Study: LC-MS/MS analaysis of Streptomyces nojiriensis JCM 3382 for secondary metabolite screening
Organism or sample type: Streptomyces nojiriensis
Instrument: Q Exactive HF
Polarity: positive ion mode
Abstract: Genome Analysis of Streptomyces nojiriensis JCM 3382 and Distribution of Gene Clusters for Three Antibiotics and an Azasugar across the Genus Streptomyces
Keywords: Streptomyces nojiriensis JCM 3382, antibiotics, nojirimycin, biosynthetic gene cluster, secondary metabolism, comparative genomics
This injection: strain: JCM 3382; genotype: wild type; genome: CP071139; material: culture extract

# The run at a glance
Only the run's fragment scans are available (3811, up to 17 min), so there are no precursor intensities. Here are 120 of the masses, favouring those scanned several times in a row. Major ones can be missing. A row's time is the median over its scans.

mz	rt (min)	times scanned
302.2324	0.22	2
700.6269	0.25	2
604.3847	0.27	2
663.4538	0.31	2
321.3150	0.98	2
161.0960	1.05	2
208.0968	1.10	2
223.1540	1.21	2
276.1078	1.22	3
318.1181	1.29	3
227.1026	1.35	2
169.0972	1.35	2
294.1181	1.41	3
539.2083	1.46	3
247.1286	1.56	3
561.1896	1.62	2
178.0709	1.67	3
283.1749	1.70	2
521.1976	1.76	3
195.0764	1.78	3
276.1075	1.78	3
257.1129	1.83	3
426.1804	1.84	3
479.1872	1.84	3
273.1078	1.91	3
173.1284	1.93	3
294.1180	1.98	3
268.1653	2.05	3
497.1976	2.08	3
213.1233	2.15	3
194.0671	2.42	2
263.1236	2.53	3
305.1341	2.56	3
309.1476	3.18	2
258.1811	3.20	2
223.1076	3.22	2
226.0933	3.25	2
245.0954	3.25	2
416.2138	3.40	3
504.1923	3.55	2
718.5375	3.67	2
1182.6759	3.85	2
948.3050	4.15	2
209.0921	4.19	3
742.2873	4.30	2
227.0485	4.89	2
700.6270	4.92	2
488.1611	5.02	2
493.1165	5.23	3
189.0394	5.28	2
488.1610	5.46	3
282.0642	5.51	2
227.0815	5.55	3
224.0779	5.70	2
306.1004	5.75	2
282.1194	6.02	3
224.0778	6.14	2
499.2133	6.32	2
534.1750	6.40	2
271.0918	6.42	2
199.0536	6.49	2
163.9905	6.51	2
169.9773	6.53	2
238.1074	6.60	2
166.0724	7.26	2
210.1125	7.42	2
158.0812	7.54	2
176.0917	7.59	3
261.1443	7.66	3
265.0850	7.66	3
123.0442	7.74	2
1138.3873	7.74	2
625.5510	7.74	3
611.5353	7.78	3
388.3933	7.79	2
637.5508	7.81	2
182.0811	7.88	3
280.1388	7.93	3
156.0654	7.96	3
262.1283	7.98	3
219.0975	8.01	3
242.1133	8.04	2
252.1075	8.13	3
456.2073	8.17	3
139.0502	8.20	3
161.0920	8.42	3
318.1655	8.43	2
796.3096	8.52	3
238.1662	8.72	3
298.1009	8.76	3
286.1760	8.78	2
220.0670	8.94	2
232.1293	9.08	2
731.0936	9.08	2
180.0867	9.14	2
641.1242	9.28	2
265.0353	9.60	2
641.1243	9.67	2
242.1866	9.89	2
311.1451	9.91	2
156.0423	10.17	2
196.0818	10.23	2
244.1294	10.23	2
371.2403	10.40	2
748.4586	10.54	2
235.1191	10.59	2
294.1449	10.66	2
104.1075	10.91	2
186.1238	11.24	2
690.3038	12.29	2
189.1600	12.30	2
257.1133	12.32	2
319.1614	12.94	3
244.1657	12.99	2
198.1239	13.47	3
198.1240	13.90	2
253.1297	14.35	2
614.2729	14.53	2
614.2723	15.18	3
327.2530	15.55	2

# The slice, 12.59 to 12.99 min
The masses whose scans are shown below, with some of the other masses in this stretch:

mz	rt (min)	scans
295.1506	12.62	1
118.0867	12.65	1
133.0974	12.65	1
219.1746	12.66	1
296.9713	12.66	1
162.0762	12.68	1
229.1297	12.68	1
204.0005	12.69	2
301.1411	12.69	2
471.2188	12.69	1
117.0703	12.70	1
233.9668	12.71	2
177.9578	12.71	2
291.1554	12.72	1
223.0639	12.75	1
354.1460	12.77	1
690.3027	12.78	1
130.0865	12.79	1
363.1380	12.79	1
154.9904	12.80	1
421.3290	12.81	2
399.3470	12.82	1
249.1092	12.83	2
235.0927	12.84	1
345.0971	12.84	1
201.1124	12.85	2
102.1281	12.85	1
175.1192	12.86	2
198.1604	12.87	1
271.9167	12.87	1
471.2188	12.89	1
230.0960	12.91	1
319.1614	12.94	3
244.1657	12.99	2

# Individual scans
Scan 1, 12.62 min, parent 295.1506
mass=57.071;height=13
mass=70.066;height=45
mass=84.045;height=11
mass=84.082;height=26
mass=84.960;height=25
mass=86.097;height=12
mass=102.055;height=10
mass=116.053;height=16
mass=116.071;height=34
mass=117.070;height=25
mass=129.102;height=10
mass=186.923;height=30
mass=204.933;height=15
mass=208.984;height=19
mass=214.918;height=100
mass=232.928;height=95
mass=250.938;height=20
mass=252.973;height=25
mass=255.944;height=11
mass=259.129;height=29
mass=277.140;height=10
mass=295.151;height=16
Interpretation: Tentative composition C11H23N2O7+. This scan alone may not settle the call. Some main peaks are unassigned, so the spectrum may be mixed.

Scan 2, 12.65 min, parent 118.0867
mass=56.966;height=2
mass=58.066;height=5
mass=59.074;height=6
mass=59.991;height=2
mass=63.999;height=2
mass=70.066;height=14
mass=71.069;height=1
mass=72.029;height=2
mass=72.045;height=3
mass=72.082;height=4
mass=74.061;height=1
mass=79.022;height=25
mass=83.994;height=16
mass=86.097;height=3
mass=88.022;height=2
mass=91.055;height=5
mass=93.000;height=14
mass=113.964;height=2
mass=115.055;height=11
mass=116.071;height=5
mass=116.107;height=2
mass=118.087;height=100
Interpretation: Tentative composition C5H12NO2+.

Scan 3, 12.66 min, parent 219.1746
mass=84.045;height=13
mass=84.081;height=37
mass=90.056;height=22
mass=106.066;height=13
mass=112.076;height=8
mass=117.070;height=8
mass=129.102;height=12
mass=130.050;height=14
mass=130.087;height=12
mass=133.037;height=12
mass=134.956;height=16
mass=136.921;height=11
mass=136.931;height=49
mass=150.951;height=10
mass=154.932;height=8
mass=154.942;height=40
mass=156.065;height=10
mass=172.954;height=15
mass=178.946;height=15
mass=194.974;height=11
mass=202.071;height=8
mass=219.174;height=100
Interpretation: Small ions: 117.070 C9H9+. Formula: undetermined. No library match.

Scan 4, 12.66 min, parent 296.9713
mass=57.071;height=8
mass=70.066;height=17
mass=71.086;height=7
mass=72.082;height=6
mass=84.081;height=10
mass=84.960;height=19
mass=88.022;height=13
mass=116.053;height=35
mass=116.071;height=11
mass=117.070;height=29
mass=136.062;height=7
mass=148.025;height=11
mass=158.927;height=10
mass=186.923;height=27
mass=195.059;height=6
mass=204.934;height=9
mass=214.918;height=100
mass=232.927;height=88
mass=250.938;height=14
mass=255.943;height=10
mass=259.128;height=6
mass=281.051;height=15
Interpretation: Small ions: 84.081 C5H10N+. Formula: undetermined. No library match.

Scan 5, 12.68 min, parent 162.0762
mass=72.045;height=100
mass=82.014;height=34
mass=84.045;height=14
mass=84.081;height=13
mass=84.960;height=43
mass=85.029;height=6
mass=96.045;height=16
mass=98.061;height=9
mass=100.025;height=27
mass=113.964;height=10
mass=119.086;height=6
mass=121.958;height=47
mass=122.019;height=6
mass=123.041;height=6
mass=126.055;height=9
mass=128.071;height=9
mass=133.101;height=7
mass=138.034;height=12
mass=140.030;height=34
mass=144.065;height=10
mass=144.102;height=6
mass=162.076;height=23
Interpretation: C6H12NO4+; most likely C6H11NO4 as [M+H]+. No structure assigned. Estimated probability 0.75.
Chance of each structure:
Glucosamine, NC1C(O)OC(CO)C(O)C1O as [M+H-H2O]+, p=9%
6-oxa-8-azabicyclo[3.2.1]octane-2,3,4-triol, OC1C2COC(N2)C(O)C1O as [M+H]+, p=7%
3-(hydroxymethyl)-2-oxa-7-azabicyclo[4.1.0]heptane-4,5-diol, OCC1OC2NC2C(O)C1O as [M+H]+, p=4%
something else, p=80%
Peaks:
m/z 72.045 C3H6NO+ (loss of C3H6O3)
m/z 84.045 C4H6NO+ (loss of C2H6O3)
m/z 84.081 C5H10N+ (loss of CH2O4)
m/z 85.029 C4H5O2+ (loss of C2H7NO2)
m/z 96.045 C5H6NO+
m/z 98.061 C5H8NO+ (loss of CH2O2 + H2O)
m/z 126.055 C6H8NO2+ (loss of 2 H2O)
m/z 144.065 C6H10NO3+ (loss of H2O)
m/z 162.076 precursor

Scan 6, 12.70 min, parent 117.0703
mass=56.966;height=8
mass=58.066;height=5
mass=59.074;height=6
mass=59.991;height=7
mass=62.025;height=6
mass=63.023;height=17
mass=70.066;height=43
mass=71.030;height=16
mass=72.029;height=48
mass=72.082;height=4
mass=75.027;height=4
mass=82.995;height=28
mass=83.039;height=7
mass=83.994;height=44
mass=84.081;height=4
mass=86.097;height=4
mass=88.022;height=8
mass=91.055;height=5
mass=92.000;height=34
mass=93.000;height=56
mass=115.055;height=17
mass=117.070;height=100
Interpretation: Small ions: 115.055 C9H7+, 91.055 C7H7+, 63.023 C5H3+. Formula: undetermined. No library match.

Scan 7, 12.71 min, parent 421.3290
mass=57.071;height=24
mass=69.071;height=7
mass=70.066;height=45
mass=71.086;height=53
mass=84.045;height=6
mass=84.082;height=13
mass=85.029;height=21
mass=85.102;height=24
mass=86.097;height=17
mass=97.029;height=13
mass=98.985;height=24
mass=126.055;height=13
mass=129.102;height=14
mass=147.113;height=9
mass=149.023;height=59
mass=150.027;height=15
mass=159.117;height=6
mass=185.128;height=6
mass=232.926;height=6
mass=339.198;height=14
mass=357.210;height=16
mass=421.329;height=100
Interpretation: Small ions: 147.113 C6H15N2O2+, 126.055 C6H8NO2+, 97.029 C5H5O2+, 86.097 C5H12N+, 85.102 C6H13+, 85.029 C4H5O2+, 84.082 C5H10N+, 84.045 C4H6NO+. Commonly read as 86.097 (leucine or isoleucine immonium), 84.082 (lysine or pipecolate immonium), though other structures fit. Formula: undetermined. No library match.

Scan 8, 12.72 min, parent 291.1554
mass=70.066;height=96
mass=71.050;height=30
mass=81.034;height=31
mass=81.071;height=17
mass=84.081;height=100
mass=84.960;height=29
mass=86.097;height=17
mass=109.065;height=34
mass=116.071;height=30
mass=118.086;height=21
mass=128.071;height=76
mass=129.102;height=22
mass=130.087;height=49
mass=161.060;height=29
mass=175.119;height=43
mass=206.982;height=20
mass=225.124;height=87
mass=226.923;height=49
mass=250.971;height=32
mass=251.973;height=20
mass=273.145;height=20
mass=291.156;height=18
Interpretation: Tentative composition C12H23N2O6+. Estimated probability 0.68. Likely class: Carboxylic acids and derivatives.
Peaks:
m/z 70.066 C4H8N+
m/z 71.050 C4H7O+
m/z 81.034 C5H5O+
m/z 81.071 C6H9+
m/z 84.081 C5H10N+
m/z 86.097 C5H12N+
m/z 109.065 C7H9O+
m/z 116.071 C5H10NO2+
m/z 118.086 C5H12NO2+
m/z 128.071 C6H10NO2+
m/z 129.102 C6H13N2O+
m/z 130.087 C6H12NO2+
m/z 161.060 C10H9O2+
m/z 225.124 C11H17N2O3+
m/z 273.145 C12H21N2O5+ (loss of H2O)
m/z 291.156 precursor

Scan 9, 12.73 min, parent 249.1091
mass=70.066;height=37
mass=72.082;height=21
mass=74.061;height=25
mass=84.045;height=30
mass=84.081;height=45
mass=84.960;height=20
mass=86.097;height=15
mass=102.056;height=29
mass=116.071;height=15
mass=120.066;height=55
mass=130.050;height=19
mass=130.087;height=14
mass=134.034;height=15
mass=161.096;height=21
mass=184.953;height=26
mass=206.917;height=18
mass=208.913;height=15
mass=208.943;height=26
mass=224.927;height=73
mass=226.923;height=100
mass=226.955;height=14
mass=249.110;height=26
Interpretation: Tentative composition C9H17N2O6+.

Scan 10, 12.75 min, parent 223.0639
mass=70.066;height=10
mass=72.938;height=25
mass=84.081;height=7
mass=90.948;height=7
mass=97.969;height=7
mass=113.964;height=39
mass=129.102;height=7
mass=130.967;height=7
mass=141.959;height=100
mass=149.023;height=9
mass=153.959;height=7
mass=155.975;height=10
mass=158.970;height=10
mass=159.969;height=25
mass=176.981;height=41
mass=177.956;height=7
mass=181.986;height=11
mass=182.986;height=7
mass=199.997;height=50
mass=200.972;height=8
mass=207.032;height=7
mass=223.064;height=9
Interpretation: Small ions: 84.081 C5H10N+. Formula: undetermined. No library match.

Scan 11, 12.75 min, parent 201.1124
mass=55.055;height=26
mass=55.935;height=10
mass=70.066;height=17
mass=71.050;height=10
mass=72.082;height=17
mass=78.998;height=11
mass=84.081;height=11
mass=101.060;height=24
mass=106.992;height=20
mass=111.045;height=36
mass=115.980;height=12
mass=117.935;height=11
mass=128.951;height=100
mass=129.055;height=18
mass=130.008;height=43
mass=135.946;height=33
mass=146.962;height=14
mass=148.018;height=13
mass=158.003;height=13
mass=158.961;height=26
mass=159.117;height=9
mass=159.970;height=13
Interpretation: Losses from the precursor: C6H10O4 to 55.055. Small ions: 129.055 C6H9O3+, 111.045 C6H7O2+, 101.060 C5H9O2+, 84.081 C5H10N+. Formula: undetermined. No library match.

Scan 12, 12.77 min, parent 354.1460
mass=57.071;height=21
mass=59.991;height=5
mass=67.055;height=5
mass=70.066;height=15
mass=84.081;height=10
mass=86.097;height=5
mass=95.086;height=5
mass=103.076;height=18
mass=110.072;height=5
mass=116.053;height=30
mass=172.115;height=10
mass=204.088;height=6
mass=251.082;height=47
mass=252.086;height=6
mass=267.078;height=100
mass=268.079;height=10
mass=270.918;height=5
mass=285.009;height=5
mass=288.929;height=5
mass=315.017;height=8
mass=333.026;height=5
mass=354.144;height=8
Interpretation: Small ions: 103.076 C5H11O2+, 95.086 C7H11+, 84.081 C5H10N+. Formula: undetermined. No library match.

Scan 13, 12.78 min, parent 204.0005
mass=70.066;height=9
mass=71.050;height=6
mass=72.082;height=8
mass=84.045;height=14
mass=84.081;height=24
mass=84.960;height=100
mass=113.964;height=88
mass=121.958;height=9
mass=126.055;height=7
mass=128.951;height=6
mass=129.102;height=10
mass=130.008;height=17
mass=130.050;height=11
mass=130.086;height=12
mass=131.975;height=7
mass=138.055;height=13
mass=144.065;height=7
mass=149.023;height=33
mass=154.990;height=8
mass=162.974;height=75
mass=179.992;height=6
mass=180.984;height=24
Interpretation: Formula: undetermined. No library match.

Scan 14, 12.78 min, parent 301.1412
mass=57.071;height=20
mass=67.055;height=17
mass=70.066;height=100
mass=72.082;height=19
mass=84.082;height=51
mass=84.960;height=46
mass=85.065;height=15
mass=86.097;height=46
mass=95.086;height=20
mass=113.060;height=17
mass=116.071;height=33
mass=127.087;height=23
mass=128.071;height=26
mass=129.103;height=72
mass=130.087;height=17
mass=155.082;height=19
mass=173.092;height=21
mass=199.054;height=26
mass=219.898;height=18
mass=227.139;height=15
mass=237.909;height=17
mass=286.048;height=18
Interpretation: Small ions: 173.092 C7H13N2O3+, 155.082 C7H11N2O2+, 130.087 C6H12NO2+, 129.103 C6H13N2O+, 128.071 C6H10NO2+, 127.087 C6H11N2O+, 116.071 C5H10NO2+, 113.060 C6H9O2+, 95.086 C7H11+, 86.097 C5H12N+, 85.065 C5H9O+, 84.082 C5H10N+. Commonly read as 86.097 (leucine or isoleucine immonium), 84.082 (lysine or pipecolate immonium), though other structures fit. Formula: undetermined. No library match.

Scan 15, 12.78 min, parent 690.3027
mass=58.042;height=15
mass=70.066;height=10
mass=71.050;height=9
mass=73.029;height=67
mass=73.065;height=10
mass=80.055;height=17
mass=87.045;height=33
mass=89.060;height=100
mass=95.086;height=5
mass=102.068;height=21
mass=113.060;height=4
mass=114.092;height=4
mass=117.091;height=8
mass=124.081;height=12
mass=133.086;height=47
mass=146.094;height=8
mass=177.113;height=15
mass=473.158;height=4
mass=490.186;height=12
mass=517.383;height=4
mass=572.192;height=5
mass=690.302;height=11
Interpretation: Small ions: 133.086 C6H13O3+, 117.091 C6H13O2+, 95.086 C7H11+, 89.060 C4H9O2+, 87.045 C4H7O2+, 73.065 C4H9O+. Commonly read as 133.086 (polyethylene glycol unit), 89.060 (polyethylene glycol unit), though other structures fit. Formula: undetermined. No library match.

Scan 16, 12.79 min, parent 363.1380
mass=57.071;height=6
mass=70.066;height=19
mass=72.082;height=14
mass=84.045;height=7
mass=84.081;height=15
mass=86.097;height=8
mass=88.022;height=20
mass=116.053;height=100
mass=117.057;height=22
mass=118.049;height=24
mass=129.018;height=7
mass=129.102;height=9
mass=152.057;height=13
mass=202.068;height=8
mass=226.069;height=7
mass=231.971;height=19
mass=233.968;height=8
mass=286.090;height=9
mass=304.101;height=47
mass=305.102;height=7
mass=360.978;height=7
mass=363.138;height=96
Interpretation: Tentative composition C12H24N2NaO9+. Another ion of the same compound would help confirm this.

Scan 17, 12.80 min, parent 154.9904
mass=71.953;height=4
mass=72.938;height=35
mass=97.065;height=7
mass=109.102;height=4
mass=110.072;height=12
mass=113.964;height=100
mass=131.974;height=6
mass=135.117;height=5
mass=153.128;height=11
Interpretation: Reads as iron adduct ion (FeC4H7N2O+). Estimated probability 0.95.

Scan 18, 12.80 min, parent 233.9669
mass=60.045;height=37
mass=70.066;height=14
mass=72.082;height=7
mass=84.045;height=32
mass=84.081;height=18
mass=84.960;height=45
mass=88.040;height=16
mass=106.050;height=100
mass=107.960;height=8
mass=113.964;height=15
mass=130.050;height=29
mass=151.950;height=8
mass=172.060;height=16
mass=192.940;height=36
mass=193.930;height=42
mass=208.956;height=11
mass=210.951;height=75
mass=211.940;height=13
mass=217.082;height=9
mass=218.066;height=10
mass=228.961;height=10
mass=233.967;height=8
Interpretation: Formula: undetermined. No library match.

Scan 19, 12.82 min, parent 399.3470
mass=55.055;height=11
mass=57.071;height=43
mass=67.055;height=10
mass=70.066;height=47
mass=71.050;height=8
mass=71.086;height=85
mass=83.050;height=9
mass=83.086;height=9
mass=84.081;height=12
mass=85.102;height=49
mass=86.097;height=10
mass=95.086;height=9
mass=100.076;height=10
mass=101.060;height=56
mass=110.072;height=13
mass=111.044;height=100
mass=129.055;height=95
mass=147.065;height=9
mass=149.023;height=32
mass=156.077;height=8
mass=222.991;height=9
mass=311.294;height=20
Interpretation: Small ions: 156.077 C6H10N3O2+, 149.023 C8H5O3+, 147.065 C6H11O4+, 129.055 C6H9O3+, 111.044 C6H7O2+, 110.072 C5H8N3+, 101.060 C5H9O2+, 100.076 C5H10NO+, 95.086 C7H11+, 86.097 C5H12N+, 85.102 C6H13+, 84.081 C5H10N+, 83.050 C5H7O+. Commonly read as 149.023 (phthalate), though other structures fit. Formula: undetermined. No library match.

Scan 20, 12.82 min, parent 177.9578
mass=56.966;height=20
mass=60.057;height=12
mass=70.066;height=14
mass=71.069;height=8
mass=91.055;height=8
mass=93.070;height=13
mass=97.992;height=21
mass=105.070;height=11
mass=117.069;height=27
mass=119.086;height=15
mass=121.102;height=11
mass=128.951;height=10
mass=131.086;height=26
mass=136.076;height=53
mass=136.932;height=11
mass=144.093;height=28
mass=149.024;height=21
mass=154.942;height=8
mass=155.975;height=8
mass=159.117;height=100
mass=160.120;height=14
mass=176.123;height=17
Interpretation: Losses from the precursor: HPO3 to 97.992. Formula: undetermined. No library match.

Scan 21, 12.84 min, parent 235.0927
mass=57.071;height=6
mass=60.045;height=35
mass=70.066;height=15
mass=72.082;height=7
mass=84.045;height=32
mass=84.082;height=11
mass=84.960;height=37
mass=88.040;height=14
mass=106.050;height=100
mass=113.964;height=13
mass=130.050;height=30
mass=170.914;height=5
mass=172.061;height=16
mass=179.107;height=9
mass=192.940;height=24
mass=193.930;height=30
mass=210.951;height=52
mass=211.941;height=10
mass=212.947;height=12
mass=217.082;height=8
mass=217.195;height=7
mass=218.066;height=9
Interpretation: [M+H]+ of C8H14N2O6; best candidate, uncertain: NC(CCC(=O)NC(CO)C(=O)O)C(=O)O. Estimated probability 0.59. Likely class: Carboxylic acids and derivatives.
Chance of each structure for C8H14N2O6 [M+H]+:
NC(CCC(=O)NC(CO)C(=O)O)C(=O)O, p=59%
something else, p=41%
Peaks:
m/z 57.071 C4H9+
m/z 60.045 C2H6NO+
m/z 70.066 C4H8N+
m/z 72.082 C4H10N+
m/z 84.045 C4H6NO+
m/z 84.082 C5H10N+
m/z 88.040 C3H6NO2+
m/z 106.050 C3H8NO3+
m/z 130.050 C5H8NO3+
m/z 172.061 C7H10NO4+ (loss of CH5NO2)
m/z 218.066 C8H12NO6+ (loss of NH3)

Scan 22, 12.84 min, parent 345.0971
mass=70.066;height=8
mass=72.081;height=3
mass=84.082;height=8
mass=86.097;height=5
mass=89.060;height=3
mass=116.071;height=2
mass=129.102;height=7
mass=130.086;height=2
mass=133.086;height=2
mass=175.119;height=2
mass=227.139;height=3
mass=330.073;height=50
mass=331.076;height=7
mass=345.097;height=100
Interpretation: Small ions: 129.102 C6H13N2O+, 89.060 C4H9O2+, 86.097 C5H12N+, 72.081 C4H10N+. Formula: undetermined. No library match.

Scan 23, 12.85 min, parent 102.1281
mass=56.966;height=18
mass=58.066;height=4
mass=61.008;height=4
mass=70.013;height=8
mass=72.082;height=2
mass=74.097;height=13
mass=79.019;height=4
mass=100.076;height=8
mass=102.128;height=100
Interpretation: Tentative composition C6H16N+. This spectrum alone may not be enough to confirm it.

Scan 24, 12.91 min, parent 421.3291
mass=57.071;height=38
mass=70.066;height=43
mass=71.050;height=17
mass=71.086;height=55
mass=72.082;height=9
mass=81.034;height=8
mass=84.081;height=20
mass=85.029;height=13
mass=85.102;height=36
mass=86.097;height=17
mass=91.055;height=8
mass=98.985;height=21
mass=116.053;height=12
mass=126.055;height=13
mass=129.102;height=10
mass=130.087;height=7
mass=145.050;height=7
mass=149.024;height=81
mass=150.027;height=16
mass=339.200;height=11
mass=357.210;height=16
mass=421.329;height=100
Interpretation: Small ions: 149.024 C8H5O3+, 130.087 C6H12NO2+, 91.055 C7H7+, 86.097 C5H12N+, 85.102 C6H13+, 85.029 C4H5O2+, 84.081 C5H10N+, 81.034 C5H5O+. Commonly read as 149.024 (phthalate), 86.097 (leucine or isoleucine immonium), 84.081 (lysine or pipecolate immonium), though other structures fit. Formula: undetermined. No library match.

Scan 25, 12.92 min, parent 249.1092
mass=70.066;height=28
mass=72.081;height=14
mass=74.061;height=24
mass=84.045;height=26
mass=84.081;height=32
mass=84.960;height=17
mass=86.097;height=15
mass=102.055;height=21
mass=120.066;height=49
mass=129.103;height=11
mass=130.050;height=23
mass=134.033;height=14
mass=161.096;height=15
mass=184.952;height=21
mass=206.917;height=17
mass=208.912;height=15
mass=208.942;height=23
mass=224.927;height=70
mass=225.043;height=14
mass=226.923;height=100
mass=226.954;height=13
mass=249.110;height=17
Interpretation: Tentative composition C9H17N2O6+.

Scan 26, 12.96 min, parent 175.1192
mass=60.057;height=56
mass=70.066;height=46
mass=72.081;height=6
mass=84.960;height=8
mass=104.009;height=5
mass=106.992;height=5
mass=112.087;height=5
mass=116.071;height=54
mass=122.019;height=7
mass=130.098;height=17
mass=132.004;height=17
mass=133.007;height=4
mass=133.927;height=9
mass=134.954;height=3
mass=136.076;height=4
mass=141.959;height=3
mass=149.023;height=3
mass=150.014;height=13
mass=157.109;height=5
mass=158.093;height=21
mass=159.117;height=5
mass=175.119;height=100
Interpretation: C6H15N4O2+; most likely C6H14N4O2 as [M+H]+. No structure assigned. Estimated probability 0.99.
Chance of each structure for C6H14N4O2 [M+H]+:
Arginine, NC(N)=NCCCC(N)C(=O)O, p=33%
something else, p=67%
Peaks:
m/z 70.066 C4H8N+
m/z 72.081 C4H10N+
m/z 112.087 C5H10N3+ (loss of CH5NO2)
m/z 116.071 C5H10NO2+ (loss of CH5N3)
m/z 130.098 C5H12N3O+ (loss of CH3NO)
m/z 157.109 C6H13N4O+ (loss of H2O)
m/z 158.093 C6H12N3O2+ (loss of NH3)
m/z 175.119 precursor

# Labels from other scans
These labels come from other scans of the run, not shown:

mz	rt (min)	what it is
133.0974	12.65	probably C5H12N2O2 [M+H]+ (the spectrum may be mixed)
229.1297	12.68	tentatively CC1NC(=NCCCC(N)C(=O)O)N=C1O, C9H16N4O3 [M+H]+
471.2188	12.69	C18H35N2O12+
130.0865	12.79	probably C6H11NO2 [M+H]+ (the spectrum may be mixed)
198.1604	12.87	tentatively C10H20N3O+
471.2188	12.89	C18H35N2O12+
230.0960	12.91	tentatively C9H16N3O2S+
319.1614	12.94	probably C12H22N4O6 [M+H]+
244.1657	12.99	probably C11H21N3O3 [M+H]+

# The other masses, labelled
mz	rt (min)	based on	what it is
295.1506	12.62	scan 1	tentatively C11H23N2O7+ (the spectrum may be mixed)
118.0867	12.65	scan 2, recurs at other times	tentatively C5H12NO2+ (perhaps background, or a peak's tail)
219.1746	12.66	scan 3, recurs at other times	unassigned (perhaps background, or a peak's tail)
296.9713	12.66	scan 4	unassigned
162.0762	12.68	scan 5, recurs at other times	probably C6H11NO4 [M+H]+ (perhaps background, or a peak's tail)
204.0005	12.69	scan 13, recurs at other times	unassigned (perhaps background, or a peak's tail)
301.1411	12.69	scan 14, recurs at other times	unassigned (perhaps background, or a peak's tail)
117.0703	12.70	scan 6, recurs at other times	unassigned (perhaps background, or a peak's tail)
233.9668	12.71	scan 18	unassigned
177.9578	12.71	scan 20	unassigned
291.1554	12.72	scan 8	tentatively C12H23N2O6+
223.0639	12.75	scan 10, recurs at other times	unassigned (perhaps background, or a peak's tail)
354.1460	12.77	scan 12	unassigned
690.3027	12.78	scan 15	unassigned
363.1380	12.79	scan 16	tentatively C12H24N2NaO9+
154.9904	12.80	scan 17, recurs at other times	probably an iron adduct ion (perhaps background, or a peak's tail)
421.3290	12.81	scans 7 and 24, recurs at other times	unassigned (perhaps background, or a peak's tail)
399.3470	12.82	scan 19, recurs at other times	unassigned (perhaps background, or a peak's tail)
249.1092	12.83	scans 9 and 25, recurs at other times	tentatively C9H17N2O6+ (perhaps background, or a peak's tail)
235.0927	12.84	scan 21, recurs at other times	tentatively NC(CCC(=O)NC(CO)C(=O)O)C(=O)O, C8H14N2O6 [M+H]+ (perhaps background, or a peak's tail)
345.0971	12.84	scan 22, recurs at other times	unassigned (perhaps background, or a peak's tail)
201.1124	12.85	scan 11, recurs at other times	unassigned (perhaps background, or a peak's tail)
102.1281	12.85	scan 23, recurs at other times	tentatively C6H16N+ (perhaps background, or a peak's tail)
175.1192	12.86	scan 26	probably C6H14N4O2 [M+H]+
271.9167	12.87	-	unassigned